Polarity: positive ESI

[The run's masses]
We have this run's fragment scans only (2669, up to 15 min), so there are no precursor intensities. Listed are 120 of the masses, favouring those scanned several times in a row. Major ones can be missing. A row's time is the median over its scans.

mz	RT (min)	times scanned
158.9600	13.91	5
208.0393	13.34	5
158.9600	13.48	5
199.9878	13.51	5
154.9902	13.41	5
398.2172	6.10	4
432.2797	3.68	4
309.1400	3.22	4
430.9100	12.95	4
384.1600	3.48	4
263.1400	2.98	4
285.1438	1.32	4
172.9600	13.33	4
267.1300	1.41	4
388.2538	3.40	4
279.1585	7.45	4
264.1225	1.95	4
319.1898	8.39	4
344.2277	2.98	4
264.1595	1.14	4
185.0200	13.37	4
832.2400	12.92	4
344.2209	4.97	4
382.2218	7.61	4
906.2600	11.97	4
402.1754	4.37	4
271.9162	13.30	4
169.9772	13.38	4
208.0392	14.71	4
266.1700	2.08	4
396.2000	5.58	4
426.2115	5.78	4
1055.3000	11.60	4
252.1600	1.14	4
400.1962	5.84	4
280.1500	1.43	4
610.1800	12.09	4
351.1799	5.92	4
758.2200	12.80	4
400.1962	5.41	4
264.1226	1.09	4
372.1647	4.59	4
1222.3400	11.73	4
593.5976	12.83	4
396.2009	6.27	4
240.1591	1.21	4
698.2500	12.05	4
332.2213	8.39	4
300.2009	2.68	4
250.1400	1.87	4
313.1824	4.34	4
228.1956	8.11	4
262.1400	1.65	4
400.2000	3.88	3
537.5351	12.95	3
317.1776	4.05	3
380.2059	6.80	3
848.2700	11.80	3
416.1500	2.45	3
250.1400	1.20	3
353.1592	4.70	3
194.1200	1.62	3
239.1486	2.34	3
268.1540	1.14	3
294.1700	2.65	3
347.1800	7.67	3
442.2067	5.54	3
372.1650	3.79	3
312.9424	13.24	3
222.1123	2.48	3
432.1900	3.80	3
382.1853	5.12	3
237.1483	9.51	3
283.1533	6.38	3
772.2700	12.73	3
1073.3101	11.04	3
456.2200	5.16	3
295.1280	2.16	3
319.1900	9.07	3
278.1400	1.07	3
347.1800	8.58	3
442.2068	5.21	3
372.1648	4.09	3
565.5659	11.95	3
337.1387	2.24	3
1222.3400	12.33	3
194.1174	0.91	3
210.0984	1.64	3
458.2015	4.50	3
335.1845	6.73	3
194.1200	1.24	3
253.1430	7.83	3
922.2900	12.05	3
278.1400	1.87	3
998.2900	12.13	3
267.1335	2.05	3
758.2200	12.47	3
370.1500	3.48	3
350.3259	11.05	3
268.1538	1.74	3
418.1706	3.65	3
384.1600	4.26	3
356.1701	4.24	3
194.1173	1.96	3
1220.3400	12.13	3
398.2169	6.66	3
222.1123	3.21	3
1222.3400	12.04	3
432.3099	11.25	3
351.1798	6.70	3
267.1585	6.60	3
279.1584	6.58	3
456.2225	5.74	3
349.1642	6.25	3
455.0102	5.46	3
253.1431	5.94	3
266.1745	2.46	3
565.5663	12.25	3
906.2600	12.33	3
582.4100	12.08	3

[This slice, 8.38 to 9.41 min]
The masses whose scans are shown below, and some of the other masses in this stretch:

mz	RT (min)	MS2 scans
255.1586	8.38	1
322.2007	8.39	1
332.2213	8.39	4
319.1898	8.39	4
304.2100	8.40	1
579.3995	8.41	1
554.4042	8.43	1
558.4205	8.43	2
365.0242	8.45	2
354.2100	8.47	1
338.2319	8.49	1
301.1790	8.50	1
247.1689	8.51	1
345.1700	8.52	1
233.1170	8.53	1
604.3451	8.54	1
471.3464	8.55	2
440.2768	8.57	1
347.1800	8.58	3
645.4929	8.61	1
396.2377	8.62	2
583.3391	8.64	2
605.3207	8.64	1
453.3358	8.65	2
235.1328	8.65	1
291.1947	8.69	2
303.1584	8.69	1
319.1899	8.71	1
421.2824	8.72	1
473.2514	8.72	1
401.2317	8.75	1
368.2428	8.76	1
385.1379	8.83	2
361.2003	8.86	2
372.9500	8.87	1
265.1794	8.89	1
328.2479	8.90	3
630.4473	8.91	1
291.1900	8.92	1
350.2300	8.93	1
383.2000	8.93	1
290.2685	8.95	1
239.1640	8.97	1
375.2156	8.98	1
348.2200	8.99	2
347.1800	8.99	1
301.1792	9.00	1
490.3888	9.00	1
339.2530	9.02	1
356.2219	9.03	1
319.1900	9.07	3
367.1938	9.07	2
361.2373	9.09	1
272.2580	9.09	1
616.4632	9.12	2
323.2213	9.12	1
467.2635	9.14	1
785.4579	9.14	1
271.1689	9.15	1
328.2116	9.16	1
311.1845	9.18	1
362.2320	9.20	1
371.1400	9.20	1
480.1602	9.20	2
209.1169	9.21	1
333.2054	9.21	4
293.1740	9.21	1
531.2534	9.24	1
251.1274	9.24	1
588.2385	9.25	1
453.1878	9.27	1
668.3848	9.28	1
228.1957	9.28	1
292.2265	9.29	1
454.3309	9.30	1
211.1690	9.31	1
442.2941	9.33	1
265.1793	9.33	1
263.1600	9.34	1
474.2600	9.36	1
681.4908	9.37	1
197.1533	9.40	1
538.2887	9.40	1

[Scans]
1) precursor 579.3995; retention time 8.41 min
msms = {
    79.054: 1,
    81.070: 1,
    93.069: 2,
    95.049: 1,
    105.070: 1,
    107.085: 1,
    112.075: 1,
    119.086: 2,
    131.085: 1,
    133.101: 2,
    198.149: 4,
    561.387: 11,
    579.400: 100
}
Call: Formula C32H54N2O7 ([M+H]+), rings plus double bonds: 7. No structure assigned.
Peak formulas, by exact mass:
  79.054 C6H7+
  81.070 C6H9+
  93.069 C7H9+
  95.049 C6H7O+
  105.070 C8H9+
  107.085 C8H11+
  112.075 C6H10NO+
  119.086 C9H11+
  131.085 C10H11+
  198.149 C11H20NO2+
  561.387 C32H53N2O6+ loss of H2O
  579.400 precursor

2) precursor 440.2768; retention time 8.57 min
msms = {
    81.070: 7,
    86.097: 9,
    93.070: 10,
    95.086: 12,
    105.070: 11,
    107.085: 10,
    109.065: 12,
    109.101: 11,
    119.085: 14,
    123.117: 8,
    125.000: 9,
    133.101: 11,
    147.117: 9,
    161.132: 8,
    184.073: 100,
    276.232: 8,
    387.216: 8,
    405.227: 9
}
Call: Candidate ion formulas, none certain: C20H43NO7P+, score 0.68. If right, neutral C20H42NO7P, [M+H]+. Under C20H43NO7P+: fragments: 276.232 C18H30NO+, 184.073 C5H15NO4P+, 161.132 C12H17+, 147.117 C11H15+, 125.000 C2H6O4P+, 123.117 C9H15+, 119.085 C9H11+, 109.101 C8H13+, 109.065 C7H9O+, 107.085 C8H11+, 105.070 C8H9+, 95.086 C7H11+, 93.070 C7H9+, 86.097 C5H12N+, 81.070 C6H9+. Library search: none.

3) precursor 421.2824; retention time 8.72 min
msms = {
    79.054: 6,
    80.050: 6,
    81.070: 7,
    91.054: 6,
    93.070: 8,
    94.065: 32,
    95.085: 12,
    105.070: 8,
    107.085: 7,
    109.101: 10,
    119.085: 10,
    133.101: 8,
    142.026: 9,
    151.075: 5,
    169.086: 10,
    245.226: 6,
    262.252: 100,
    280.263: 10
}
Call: Ion C20H42N2O5P+, likely [M+H]+ of C20H41N2O5P; structure open. Class: Organic phosphoric acids and derivatives.
Peak formulas, by exact mass:
  79.054 C6H7+
  80.050 C5H6N+
  81.070 C6H9+
  91.054 C7H7+
  93.070 C7H9+
  94.065 C6H8N+
  95.085 C7H11+
  105.070 C8H9+
  107.085 C8H11+
  109.101 C8H13+
  119.085 C9H11+
  142.026 C2H9NO4P+
  151.075 C9H11O2+
  245.226 C18H29+
  262.252 C18H32N+
  280.263 C18H34NO+
Candidates for C20H41N2O5P [M+H]+, with the chance of each:
  CCCCCCCCCC=CCCC=CC(O)C(N)COP(=O)(O)OCCN (in silico): 16%
  none of these: 84%

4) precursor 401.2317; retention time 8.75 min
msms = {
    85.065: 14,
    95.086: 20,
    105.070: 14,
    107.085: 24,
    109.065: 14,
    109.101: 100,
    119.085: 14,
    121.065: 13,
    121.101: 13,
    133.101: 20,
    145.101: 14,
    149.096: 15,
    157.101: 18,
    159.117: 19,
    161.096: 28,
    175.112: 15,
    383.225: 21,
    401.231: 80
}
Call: Ion formula C24H33O5+; adduct and structure open.
Peak formulas, by exact mass:
  85.065 C5H9O+
  95.086 C7H11+
  105.070 C8H9+
  107.085 C8H11+
  109.065 C7H9O+
  109.101 C8H13+
  119.085 C9H11+
  121.065 C8H9O+
  149.096 C10H13O+
  157.101 C12H13+
  159.117 C12H15+
  161.096 C11H13O+
  175.112 C12H15O+
  401.231 precursor

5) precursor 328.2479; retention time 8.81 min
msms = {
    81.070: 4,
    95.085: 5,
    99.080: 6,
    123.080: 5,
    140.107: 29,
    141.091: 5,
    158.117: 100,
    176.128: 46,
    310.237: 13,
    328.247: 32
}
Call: Level 3: C18H33NO4 | [M+H]+ | CC(C)CC1NC(=O)CCCCCCCC(C)OC(=O)CC1O or isomer.
Peak formulas, by exact mass:
  123.080 C8H11O+
  140.107 C8H14NO+
  158.117 C8H16NO2+
  176.128 C8H18NO3+
  310.237 C18H32NO3+ loss of H2O
  328.247 precursor

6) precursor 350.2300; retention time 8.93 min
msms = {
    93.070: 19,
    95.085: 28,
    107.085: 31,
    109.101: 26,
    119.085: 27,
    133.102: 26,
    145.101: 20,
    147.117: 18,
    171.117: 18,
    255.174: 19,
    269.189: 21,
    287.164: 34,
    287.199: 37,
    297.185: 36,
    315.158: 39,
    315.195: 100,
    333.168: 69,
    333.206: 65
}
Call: Appears at about the same time as scan 5, and together they fit one molecule, C18H33NO4, as [M+H]+ there and [M+Na]+ here. Without that clue: By mass alone: 147.117 C11H15+, 119.085 C9H11+, 109.101 C8H13+, 107.085 C8H11+, 95.085 C7H11+, 93.070 C7H9+. No formula scored well. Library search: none.

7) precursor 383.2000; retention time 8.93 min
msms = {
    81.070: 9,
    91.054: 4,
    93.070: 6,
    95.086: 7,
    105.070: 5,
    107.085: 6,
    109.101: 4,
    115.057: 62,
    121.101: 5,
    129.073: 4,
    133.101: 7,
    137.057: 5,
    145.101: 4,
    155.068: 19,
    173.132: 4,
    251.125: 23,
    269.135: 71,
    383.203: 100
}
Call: By mass alone: 173.132 C13H17+, 109.101 C8H13+, 107.085 C8H11+, 105.070 C8H9+, 95.086 C7H11+, 93.070 C7H9+, 91.054 C7H7+, 81.070 C6H9+. No formula scored well. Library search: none.

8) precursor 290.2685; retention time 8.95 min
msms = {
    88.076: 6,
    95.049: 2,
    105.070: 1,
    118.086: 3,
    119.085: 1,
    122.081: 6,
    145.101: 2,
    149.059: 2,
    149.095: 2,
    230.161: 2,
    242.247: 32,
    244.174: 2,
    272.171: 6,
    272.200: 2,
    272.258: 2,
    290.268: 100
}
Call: Best ion formula, uncertain: C16H36NO3+.
Peak formulas, by exact mass:
  88.076 C4H10NO+
  95.049 C6H7O+
  105.070 C8H9+
  118.086 C5H12NO2+
  119.085 C9H11+
  122.081 C4H12NO3+
  242.247 C15H32NO+ loss of CH4O2
  272.258 C16H34NO2+ loss of H2O
  290.268 precursor

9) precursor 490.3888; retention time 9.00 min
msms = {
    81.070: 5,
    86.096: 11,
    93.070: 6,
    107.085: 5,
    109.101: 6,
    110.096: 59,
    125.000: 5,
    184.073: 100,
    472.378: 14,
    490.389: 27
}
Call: Losses from the precursor: H2O to 472.378. By mass alone: 110.096 C7H12N+, 109.101 C8H13+, 107.085 C8H11+, 93.070 C7H9+, 86.096 C5H12N+. No formula scored well. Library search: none.

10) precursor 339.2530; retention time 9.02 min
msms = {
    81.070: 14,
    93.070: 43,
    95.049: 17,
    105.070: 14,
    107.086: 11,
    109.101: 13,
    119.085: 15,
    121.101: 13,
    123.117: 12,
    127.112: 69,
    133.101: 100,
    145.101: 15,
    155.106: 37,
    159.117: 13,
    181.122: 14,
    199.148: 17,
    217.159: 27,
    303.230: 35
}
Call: Ion C20H35O4+, likely [M+H]+ of C20H34O4; structure open.
Peak formulas, by exact mass:
  81.070 C6H9+
  93.070 C7H9+
  95.049 C6H7O+
  105.070 C8H9+
  107.086 C8H11+
  109.101 C8H13+
  119.085 C9H11+
  123.117 C9H15+
  127.112 C8H15O+
  155.106 C9H15O2+
  159.117 C12H15+
  181.122 C11H17O2+
  303.230 C20H31O2+ loss of 2 H2O

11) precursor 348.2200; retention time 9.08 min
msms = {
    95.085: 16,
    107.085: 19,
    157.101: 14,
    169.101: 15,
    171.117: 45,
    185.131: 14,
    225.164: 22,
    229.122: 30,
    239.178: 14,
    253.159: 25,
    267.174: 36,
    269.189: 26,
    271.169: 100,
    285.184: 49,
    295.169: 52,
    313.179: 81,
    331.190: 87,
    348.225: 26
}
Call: By mass alone: 171.117 C13H15+, 169.101 C13H13+, 157.101 C12H13+, 107.085 C8H11+, 95.085 C7H11+. No formula scored well. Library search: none.

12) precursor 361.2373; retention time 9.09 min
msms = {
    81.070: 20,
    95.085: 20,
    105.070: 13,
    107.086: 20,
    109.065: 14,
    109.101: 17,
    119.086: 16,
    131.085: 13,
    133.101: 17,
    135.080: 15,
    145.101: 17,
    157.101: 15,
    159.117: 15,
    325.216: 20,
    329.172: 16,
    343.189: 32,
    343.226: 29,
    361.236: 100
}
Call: Ion formula C22H33O4+; adduct and structure open.
Peak formulas, by exact mass:
  81.070 C6H9+
  95.085 C7H11+
  105.070 C8H9+
  107.086 C8H11+
  109.065 C7H9O+
  109.101 C8H13+
  119.086 C9H11+
  131.085 C10H11+
  135.080 C9H11O+
  157.101 C12H13+
  159.117 C12H15+
  325.216 C22H29O2+ loss of 2 H2O
  343.226 C22H31O3+ loss of H2O
  361.236 precursor

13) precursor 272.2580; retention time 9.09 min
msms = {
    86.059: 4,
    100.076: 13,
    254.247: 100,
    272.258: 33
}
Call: Ion C16H34NO2+, likely [M+H]+ of C16H33NO2; structure open.
Peak formulas, by exact mass:
  86.059 C4H8NO+
  100.076 C5H10NO+
  254.247 C16H32NO+ loss of H2O
  272.258 precursor
Candidates for C16H33NO2 [M+H]+, with the chance of each:
  CCCCCCCCCCCCN1CCOC(O)C1 (in silico): 11%
  none of these: 89%

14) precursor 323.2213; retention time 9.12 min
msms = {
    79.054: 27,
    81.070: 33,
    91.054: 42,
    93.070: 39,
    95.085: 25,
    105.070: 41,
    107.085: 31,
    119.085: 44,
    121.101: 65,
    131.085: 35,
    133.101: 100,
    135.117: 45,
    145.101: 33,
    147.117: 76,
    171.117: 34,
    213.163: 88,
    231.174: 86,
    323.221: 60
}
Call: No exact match. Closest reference: Dihydrotestosterone, CC12CCC3C(CCC4CC(=O)CCC43C)C1CCC2O ([M+H]+ 291.2319), shifted by +31.9898 (+O2). Formula C19H30O4, [M+H]+. The scaffold is a hypothesis.
Peak formulas, by exact mass:
  79.054 C6H7+
  81.070 C6H9+
  91.054 C7H7+
  93.070 C7H9+
  95.085 C7H11+
  105.070 C8H9+
  107.085 C8H11+
  119.085 C9H11+
  131.085 C10H11+
  135.117 C10H15+
  147.117 C11H15+
  171.117 C13H15+
  213.163 C16H21+
  323.221 precursor

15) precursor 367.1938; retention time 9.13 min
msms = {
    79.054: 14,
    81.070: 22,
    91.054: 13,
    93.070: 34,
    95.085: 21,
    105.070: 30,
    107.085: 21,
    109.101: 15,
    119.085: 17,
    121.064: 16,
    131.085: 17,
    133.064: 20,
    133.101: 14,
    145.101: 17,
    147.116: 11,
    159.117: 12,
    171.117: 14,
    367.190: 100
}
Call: Candidate ion formulas, none certain: C20H31O4S+, score 0.72. If right, neutral C20H30O4S, [M+H]+. Under C20H31O4S+: fragment formulas: 171.117 C13H15+, 159.117 C12H15+, 147.116 C11H15+, 133.064 C9H9O+, 131.085 C10H11+, 121.064 C8H9O+, 119.085 C9H11+, 109.101 C8H13+, 107.085 C8H11+, 105.070 C8H9+, 95.085 C7H11+, 93.070 C7H9+, 91.054 C7H7+, 81.070 C6H9+, 79.054 C6H7+. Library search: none.

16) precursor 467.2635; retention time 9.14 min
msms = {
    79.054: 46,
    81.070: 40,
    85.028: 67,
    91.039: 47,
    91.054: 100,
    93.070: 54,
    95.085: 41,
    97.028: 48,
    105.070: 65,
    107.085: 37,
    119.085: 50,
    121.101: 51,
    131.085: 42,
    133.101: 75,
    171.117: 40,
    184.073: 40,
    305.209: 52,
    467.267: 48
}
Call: Losses from the precursor: C6H10O5 to 305.209. Candidate ion formulas, none certain: C25H39O8+, score 0.84. Under C25H39O8+: fragment formulas: 305.209 C19H29O3+, 171.117 C13H15+, 131.085 C10H11+, 119.085 C9H11+, 107.085 C8H11+, 105.070 C8H9+, 97.028 C5H5O2+, 95.085 C7H11+, 93.070 C7H9+, 91.054 C7H7+, 91.039 C3H7O3+, 85.028 C4H5O2+, 81.070 C6H9+, 79.054 C6H7+. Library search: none.

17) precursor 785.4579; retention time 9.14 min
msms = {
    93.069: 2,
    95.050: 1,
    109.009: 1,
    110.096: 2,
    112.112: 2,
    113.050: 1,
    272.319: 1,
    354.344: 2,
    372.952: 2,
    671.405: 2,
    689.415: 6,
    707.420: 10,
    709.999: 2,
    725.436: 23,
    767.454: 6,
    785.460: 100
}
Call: Losses from the precursor: C2H4O2 to 725.436. By mass alone: 112.112 C7H14N+, 110.096 C7H12N+, 95.050 C6H7O+, 93.069 C7H9+. No formula scored well. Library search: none.

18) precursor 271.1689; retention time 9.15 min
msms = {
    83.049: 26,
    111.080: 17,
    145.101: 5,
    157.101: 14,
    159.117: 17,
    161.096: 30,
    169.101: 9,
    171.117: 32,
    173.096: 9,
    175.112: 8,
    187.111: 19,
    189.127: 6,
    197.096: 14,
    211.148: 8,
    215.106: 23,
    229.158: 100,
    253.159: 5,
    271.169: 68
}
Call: Ion formula C18H23O2+; adduct and structure open.
Peak formulas, by exact mass:
  83.049 C5H7O+
  111.080 C7H11O+
  157.101 C12H13+
  159.117 C12H15+
  161.096 C11H13O+
  169.101 C13H13+
  171.117 C13H15+
  173.096 C12H13O+ loss of C6H10O
  175.112 C12H15O+ loss of C6H8O
  187.111 C13H15O+ loss of C5H8O
  189.127 C13H17O+ loss of C5H6O
  197.096 C14H13O+ loss of C4H10O
  211.148 C16H19+ loss of C2H4O2
  215.106 C14H15O2+ loss of C4H8
  229.158 C16H21O+ loss of C2H2O
  253.159 C18H21O+ loss of H2O
  271.169 precursor

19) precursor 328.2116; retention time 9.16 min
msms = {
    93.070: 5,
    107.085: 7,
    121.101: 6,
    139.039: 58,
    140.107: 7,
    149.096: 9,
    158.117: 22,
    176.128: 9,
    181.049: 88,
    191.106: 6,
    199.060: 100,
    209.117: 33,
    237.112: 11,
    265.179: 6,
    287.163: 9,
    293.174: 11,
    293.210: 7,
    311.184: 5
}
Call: Ion formula C17H30NO5+; adduct and structure open.
Peak formulas, by exact mass:
  93.070 C7H9+
  107.085 C8H11+
  139.039 C7H7O3+
  149.096 C10H13O+
  158.117 C8H16NO2+
  176.128 C8H18NO3+
  199.060 C9H11O5+
  209.117 C12H17O3+
  265.179 C16H25O3+ loss of CH5NO2
  293.174 C17H25O4+ loss of H2O + NH3
  311.184 C17H27O5+ loss of NH3

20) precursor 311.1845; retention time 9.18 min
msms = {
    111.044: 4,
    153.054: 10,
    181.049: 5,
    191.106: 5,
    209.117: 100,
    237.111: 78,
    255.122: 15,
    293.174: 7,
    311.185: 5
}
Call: Ion C17H27O5+, likely [M+H]+ of C17H26O5; structure open.
Peak formulas, by exact mass:
  111.044 C6H7O2+
  153.054 C8H9O3+
  181.049 C9H9O4+
  191.106 C12H15O2+
  209.117 C12H17O3+
  237.111 C13H17O4+ loss of C4H10O
  255.122 C13H19O5+ loss of C4H8
  293.174 C17H25O4+ loss of H2O
  311.185 precursor

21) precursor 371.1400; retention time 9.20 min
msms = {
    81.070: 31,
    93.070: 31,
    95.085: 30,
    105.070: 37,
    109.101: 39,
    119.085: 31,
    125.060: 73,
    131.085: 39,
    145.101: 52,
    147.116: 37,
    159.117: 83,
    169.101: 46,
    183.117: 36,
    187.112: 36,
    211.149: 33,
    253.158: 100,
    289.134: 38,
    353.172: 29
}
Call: By mass alone: 169.101 C13H13+, 159.117 C12H15+, 147.116 C11H15+, 131.085 C10H11+, 125.060 C7H9O2+, 119.085 C9H11+, 109.101 C8H13+, 105.070 C8H9+, 95.085 C7H11+, 93.070 C7H9+, 81.070 C6H9+. Candidate ion formulas, none certain: C22H24ClO3+, score 0.20. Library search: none.

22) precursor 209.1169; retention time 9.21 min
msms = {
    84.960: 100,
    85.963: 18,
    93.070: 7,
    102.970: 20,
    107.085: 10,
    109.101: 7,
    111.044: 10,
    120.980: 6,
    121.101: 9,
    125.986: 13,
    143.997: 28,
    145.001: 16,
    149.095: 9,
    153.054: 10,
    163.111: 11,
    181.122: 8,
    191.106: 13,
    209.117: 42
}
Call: Ion formula C12H17O3+; adduct and structure open. This scan alone may not settle the call. Some main peaks are unassigned, so the spectrum may be mixed.

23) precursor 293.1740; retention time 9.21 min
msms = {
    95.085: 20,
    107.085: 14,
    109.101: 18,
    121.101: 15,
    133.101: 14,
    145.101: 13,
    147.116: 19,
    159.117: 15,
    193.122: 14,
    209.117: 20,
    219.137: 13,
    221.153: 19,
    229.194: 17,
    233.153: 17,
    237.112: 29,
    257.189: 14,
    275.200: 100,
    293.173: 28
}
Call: Best ion formula, uncertain: C17H25O4+.
Peak formulas, by exact mass:
  95.085 C7H11+
  107.085 C8H11+
  109.101 C8H13+
  147.116 C11H15+
  159.117 C12H15+
  193.122 C12H17O2+
  209.117 C12H17O3+ loss of C5H8O
  219.137 C14H19O2+ loss of C3H6O2
  221.153 C14H21O2+ loss of C3H4O2
  233.153 C15H21O2+ loss of C2H4O2
  237.112 C13H17O4+ loss of C4H8
  293.173 precursor

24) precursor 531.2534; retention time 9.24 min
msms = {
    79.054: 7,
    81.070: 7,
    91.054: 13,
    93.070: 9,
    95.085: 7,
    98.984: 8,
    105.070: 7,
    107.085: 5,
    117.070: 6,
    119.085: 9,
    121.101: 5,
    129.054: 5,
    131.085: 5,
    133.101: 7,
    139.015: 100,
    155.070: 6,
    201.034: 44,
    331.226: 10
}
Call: By mass alone: 155.070 C8H11O3+, 131.085 C10H11+, 129.054 C6H9O3+, 119.085 C9H11+, 117.070 C9H9+, 107.085 C8H11+, 105.070 C8H9+, 95.085 C7H11+, 93.070 C7H9+, 91.054 C7H7+, 81.070 C6H9+, 79.054 C6H7+. Candidate ion formulas, none certain: C27H40NaO9+, score 0.11. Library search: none.

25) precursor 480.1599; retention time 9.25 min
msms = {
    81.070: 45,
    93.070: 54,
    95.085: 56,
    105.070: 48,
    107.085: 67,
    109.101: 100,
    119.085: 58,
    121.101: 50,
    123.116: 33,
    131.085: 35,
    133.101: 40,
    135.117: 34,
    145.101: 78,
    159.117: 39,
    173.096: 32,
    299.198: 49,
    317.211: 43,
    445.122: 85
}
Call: Losses from the precursor: H2O + NH3 to 445.122. By mass alone: 159.117 C12H15+, 135.117 C10H15+, 131.085 C10H11+, 123.116 C9H15+, 119.085 C9H11+, 109.101 C8H13+, 107.085 C8H11+, 105.070 C8H9+, 95.085 C7H11+, 93.070 C7H9+, 81.070 C6H9+. Candidate ion formulas, none certain: C21H26N3O10+, score 0.37. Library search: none.

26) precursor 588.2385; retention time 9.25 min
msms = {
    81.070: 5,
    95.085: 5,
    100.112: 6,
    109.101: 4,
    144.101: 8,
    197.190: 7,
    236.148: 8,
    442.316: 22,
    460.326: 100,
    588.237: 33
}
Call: By mass alone: 144.101 C7H14NO2+, 100.112 C6H14N+. No formula scored well. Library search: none.

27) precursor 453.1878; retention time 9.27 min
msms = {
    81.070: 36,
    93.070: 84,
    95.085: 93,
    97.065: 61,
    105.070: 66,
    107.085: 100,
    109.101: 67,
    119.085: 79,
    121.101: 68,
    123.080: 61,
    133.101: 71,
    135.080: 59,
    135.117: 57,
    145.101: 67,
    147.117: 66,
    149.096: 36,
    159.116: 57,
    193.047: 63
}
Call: Ion C24H30NaO7+, likely [M+Na]+ of C24H30O7; structure open. This scan alone may not settle the call.
Peak formulas, by exact mass:
  81.070 C6H9+
  93.070 C7H9+
  95.085 C7H11+
  97.065 C6H9O+
  105.070 C8H9+
  107.085 C8H11+
  109.101 C8H13+
  119.085 C9H11+
  123.080 C8H11O+
  135.080 C9H11O+
  135.117 C10H15+
  147.117 C11H15+
  149.096 C10H13O+
  159.116 C12H15+
  193.047 C8H10NaO4+

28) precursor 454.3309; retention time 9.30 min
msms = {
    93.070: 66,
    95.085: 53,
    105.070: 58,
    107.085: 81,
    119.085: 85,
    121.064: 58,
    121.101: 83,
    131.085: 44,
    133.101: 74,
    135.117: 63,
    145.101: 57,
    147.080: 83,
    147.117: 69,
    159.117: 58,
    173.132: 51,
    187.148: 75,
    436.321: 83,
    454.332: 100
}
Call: Formula only (level 4): ion C29H44NO3+; adduct uncertain.
Peak formulas, by exact mass:
  93.070 C7H9+
  95.085 C7H11+
  105.070 C8H9+
  107.085 C8H11+
  119.085 C9H11+
  121.064 C8H9O+
  131.085 C10H11+
  135.117 C10H15+
  147.080 C10H11O+
  147.117 C11H15+
  159.117 C12H15+
  173.132 C13H17+
  187.148 C14H19+
  436.321 C29H42NO2+ loss of H2O
  454.332 precursor

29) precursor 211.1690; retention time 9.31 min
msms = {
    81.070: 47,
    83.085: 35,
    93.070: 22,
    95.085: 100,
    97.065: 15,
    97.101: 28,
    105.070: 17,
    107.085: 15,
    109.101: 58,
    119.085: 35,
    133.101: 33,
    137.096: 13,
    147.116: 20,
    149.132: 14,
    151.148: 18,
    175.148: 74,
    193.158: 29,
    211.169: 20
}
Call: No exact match. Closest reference: 3-hydroxylauric acid, CCCCCCCCCC(O)CC(=O)O ([M+H-H2O]+ 199.1693), shifted by +12.0000 (+C). Ion formula C13H23O2+. The formula is firmer than the structure.
Peak formulas, by exact mass:
  81.070 C6H9+
  83.085 C6H11+
  93.070 C7H9+
  95.085 C7H11+
  97.065 C6H9O+
  97.101 C7H13+
  105.070 C8H9+
  107.085 C8H11+
  109.101 C8H13+
  137.096 C9H13O+ loss of C4H10O
  147.116 C11H15+
  149.132 C11H17+ loss of C2H6O2
  151.148 C11H19+ loss of C2H4O2
  175.148 C13H19+ loss of 2 H2O
  193.158 C13H21O+ loss of H2O
  211.169 precursor

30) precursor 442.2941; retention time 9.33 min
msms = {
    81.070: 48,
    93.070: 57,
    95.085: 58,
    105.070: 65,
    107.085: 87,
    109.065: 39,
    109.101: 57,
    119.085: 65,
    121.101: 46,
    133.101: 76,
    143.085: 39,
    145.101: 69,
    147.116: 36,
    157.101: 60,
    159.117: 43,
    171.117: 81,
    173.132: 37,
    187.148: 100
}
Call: Ion formula C27H40NO4+; adduct and structure open.
Peak formulas, by exact mass:
  81.070 C6H9+
  93.070 C7H9+
  95.085 C7H11+
  105.070 C8H9+
  107.085 C8H11+
  109.065 C7H9O+
  109.101 C8H13+
  119.085 C9H11+
  143.085 C11H11+
  147.116 C11H15+
  157.101 C12H13+
  159.117 C12H15+
  171.117 C13H15+
  173.132 C13H17+
  187.148 C14H19+

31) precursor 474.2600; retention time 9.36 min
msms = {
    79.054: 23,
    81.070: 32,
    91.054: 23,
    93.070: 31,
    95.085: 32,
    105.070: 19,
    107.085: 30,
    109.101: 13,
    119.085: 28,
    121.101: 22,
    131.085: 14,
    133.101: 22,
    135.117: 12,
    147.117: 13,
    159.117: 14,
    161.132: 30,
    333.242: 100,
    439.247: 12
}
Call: lysophosphatidylethanolamine; LPE 18:4; C23H40NO7P; [M+H]+. Double-bond position and branching are not determined.
Peak formulas, by exact mass:
  79.054 C6H7+
  81.070 C6H9+
  91.054 C7H7+
  93.070 C7H9+
  95.085 C7H11+
  105.070 C8H9+
  107.085 C8H11+
  109.101 C8H13+
  119.085 C9H11+
  131.085 C10H11+
  135.117 C10H15+
  147.117 C11H15+
  159.117 C12H15+
  161.132 C12H17+
  333.242 C21H33O3+
  439.247 C23H38NO5P+•

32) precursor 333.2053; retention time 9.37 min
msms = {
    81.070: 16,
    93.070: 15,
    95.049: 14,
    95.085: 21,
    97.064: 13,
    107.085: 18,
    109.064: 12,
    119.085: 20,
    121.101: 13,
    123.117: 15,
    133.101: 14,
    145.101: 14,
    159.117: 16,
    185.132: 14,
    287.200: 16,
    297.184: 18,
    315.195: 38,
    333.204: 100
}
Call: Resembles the [M+H-2H2O]+ spectrum of a known compound (CC1CCC2(CO)C(C(=O)O)=CCCC2C1(C)CCC(CO)CCO, m/z 319.2268); the precursor differs by +O -H2. Ion formula C20H29O4+. The scaffold is a hypothesis.
Peak formulas, by exact mass:
  81.070 C6H9+
  93.070 C7H9+
  95.049 C6H7O+
  95.085 C7H11+
  97.064 C6H9O+
  107.085 C8H11+
  109.064 C7H9O+
  119.085 C9H11+
  123.117 C9H15+
  159.117 C12H15+
  185.132 C14H17+
  287.200 C19H27O2+ loss of CH2O2
  297.184 C20H25O2+ loss of 2 H2O
  315.195 C20H27O3+ loss of H2O
  333.204 precursor

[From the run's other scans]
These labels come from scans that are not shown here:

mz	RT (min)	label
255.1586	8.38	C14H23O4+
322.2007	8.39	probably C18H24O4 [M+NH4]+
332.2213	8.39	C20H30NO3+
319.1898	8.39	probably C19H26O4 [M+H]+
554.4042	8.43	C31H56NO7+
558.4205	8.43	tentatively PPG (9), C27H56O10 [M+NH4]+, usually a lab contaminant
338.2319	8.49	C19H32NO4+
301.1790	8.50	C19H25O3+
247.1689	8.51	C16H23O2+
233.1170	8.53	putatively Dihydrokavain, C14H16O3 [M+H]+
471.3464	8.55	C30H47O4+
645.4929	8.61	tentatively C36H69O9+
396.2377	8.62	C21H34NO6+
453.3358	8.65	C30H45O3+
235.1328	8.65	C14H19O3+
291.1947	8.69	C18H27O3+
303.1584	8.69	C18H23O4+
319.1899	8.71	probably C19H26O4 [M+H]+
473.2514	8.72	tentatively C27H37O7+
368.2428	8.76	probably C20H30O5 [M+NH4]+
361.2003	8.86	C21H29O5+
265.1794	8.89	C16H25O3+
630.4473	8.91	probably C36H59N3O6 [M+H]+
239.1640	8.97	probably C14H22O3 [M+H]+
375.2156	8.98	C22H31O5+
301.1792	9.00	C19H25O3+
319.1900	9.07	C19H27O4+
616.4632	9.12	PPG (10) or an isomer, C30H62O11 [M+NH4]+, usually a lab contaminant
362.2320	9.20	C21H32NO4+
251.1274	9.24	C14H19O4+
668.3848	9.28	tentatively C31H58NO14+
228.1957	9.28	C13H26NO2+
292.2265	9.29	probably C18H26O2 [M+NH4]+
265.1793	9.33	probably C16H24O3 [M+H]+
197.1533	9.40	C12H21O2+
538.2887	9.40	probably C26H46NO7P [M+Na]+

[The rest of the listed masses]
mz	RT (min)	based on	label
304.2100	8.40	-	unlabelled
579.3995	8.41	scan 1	probably C32H54N2O7 [M+H]+
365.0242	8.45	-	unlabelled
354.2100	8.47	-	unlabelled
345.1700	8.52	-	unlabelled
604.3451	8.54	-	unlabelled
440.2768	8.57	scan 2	unlabelled
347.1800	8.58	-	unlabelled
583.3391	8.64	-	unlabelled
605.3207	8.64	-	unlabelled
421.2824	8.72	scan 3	probably C20H41N2O5P [M+H]+
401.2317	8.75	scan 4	C24H33O5+
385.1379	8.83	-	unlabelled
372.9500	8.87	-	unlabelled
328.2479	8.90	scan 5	tentatively CC(C)CC1NC(=O)CCCCCCCC(C)OC(=O)CC1O or an isomer, C18H33NO4 [M+H]+
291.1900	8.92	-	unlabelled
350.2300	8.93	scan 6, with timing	probably [M+Na]+ of the molecule that gives 328.2479 (tentatively CC(C)CC1NC(=O)CCCCCCCC(C)OC(=O)CC1O or an isomer)
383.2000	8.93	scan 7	unlabelled
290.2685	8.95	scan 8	tentatively C16H36NO3+
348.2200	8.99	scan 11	unlabelled
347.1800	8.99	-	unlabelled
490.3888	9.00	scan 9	unlabelled
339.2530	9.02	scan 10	probably C20H34O4 [M+H]+
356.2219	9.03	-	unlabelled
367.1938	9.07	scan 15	unlabelled
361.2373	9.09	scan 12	C22H33O4+
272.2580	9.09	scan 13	probably C16H33NO2 [M+H]+
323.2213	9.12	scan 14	probably C19H30O4 [M+H]+
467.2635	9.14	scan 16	unlabelled
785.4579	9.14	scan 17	unlabelled
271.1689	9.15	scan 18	C18H23O2+
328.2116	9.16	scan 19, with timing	probably [M+NH4]+ of the molecule that gives 311.1845 (C17H26O5)
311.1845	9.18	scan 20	probably C17H26O5 [M+H]+
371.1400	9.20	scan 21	unlabelled
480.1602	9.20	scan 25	unlabelled
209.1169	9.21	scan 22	probably C12H17O3+ (the spectrum may be mixed)
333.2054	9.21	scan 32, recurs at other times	C20H29O4+ (perhaps background, or a peak's tail)
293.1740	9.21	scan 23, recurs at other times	tentatively C17H25O4+ (perhaps background, or a peak's tail)
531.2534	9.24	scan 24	unlabelled
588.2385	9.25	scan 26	unlabelled
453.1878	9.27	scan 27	probably C24H30O7 [M+Na]+
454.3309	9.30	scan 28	C29H44NO3+
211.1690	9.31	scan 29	C13H23O2+
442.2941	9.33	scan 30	C27H40NO4+
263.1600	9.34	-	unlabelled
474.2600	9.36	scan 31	LPE 18:4, C23H40NO7P [M+H]+
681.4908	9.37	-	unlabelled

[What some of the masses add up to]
- At 8.90 min, 2 masses probably come from one molecule, tentatively CC(C)CC1NC(=O)CCCCCCCC(C)OC(=O)CC1O or an isomer (C18H33NO4): 328.2479 [M+H]+ and 350.2300 [M+Na]+.
- At 9.18 min, 2 masses probably come from one molecule, C17H26O5: 311.1845 [M+H]+ and 328.2116 [M+NH4]+.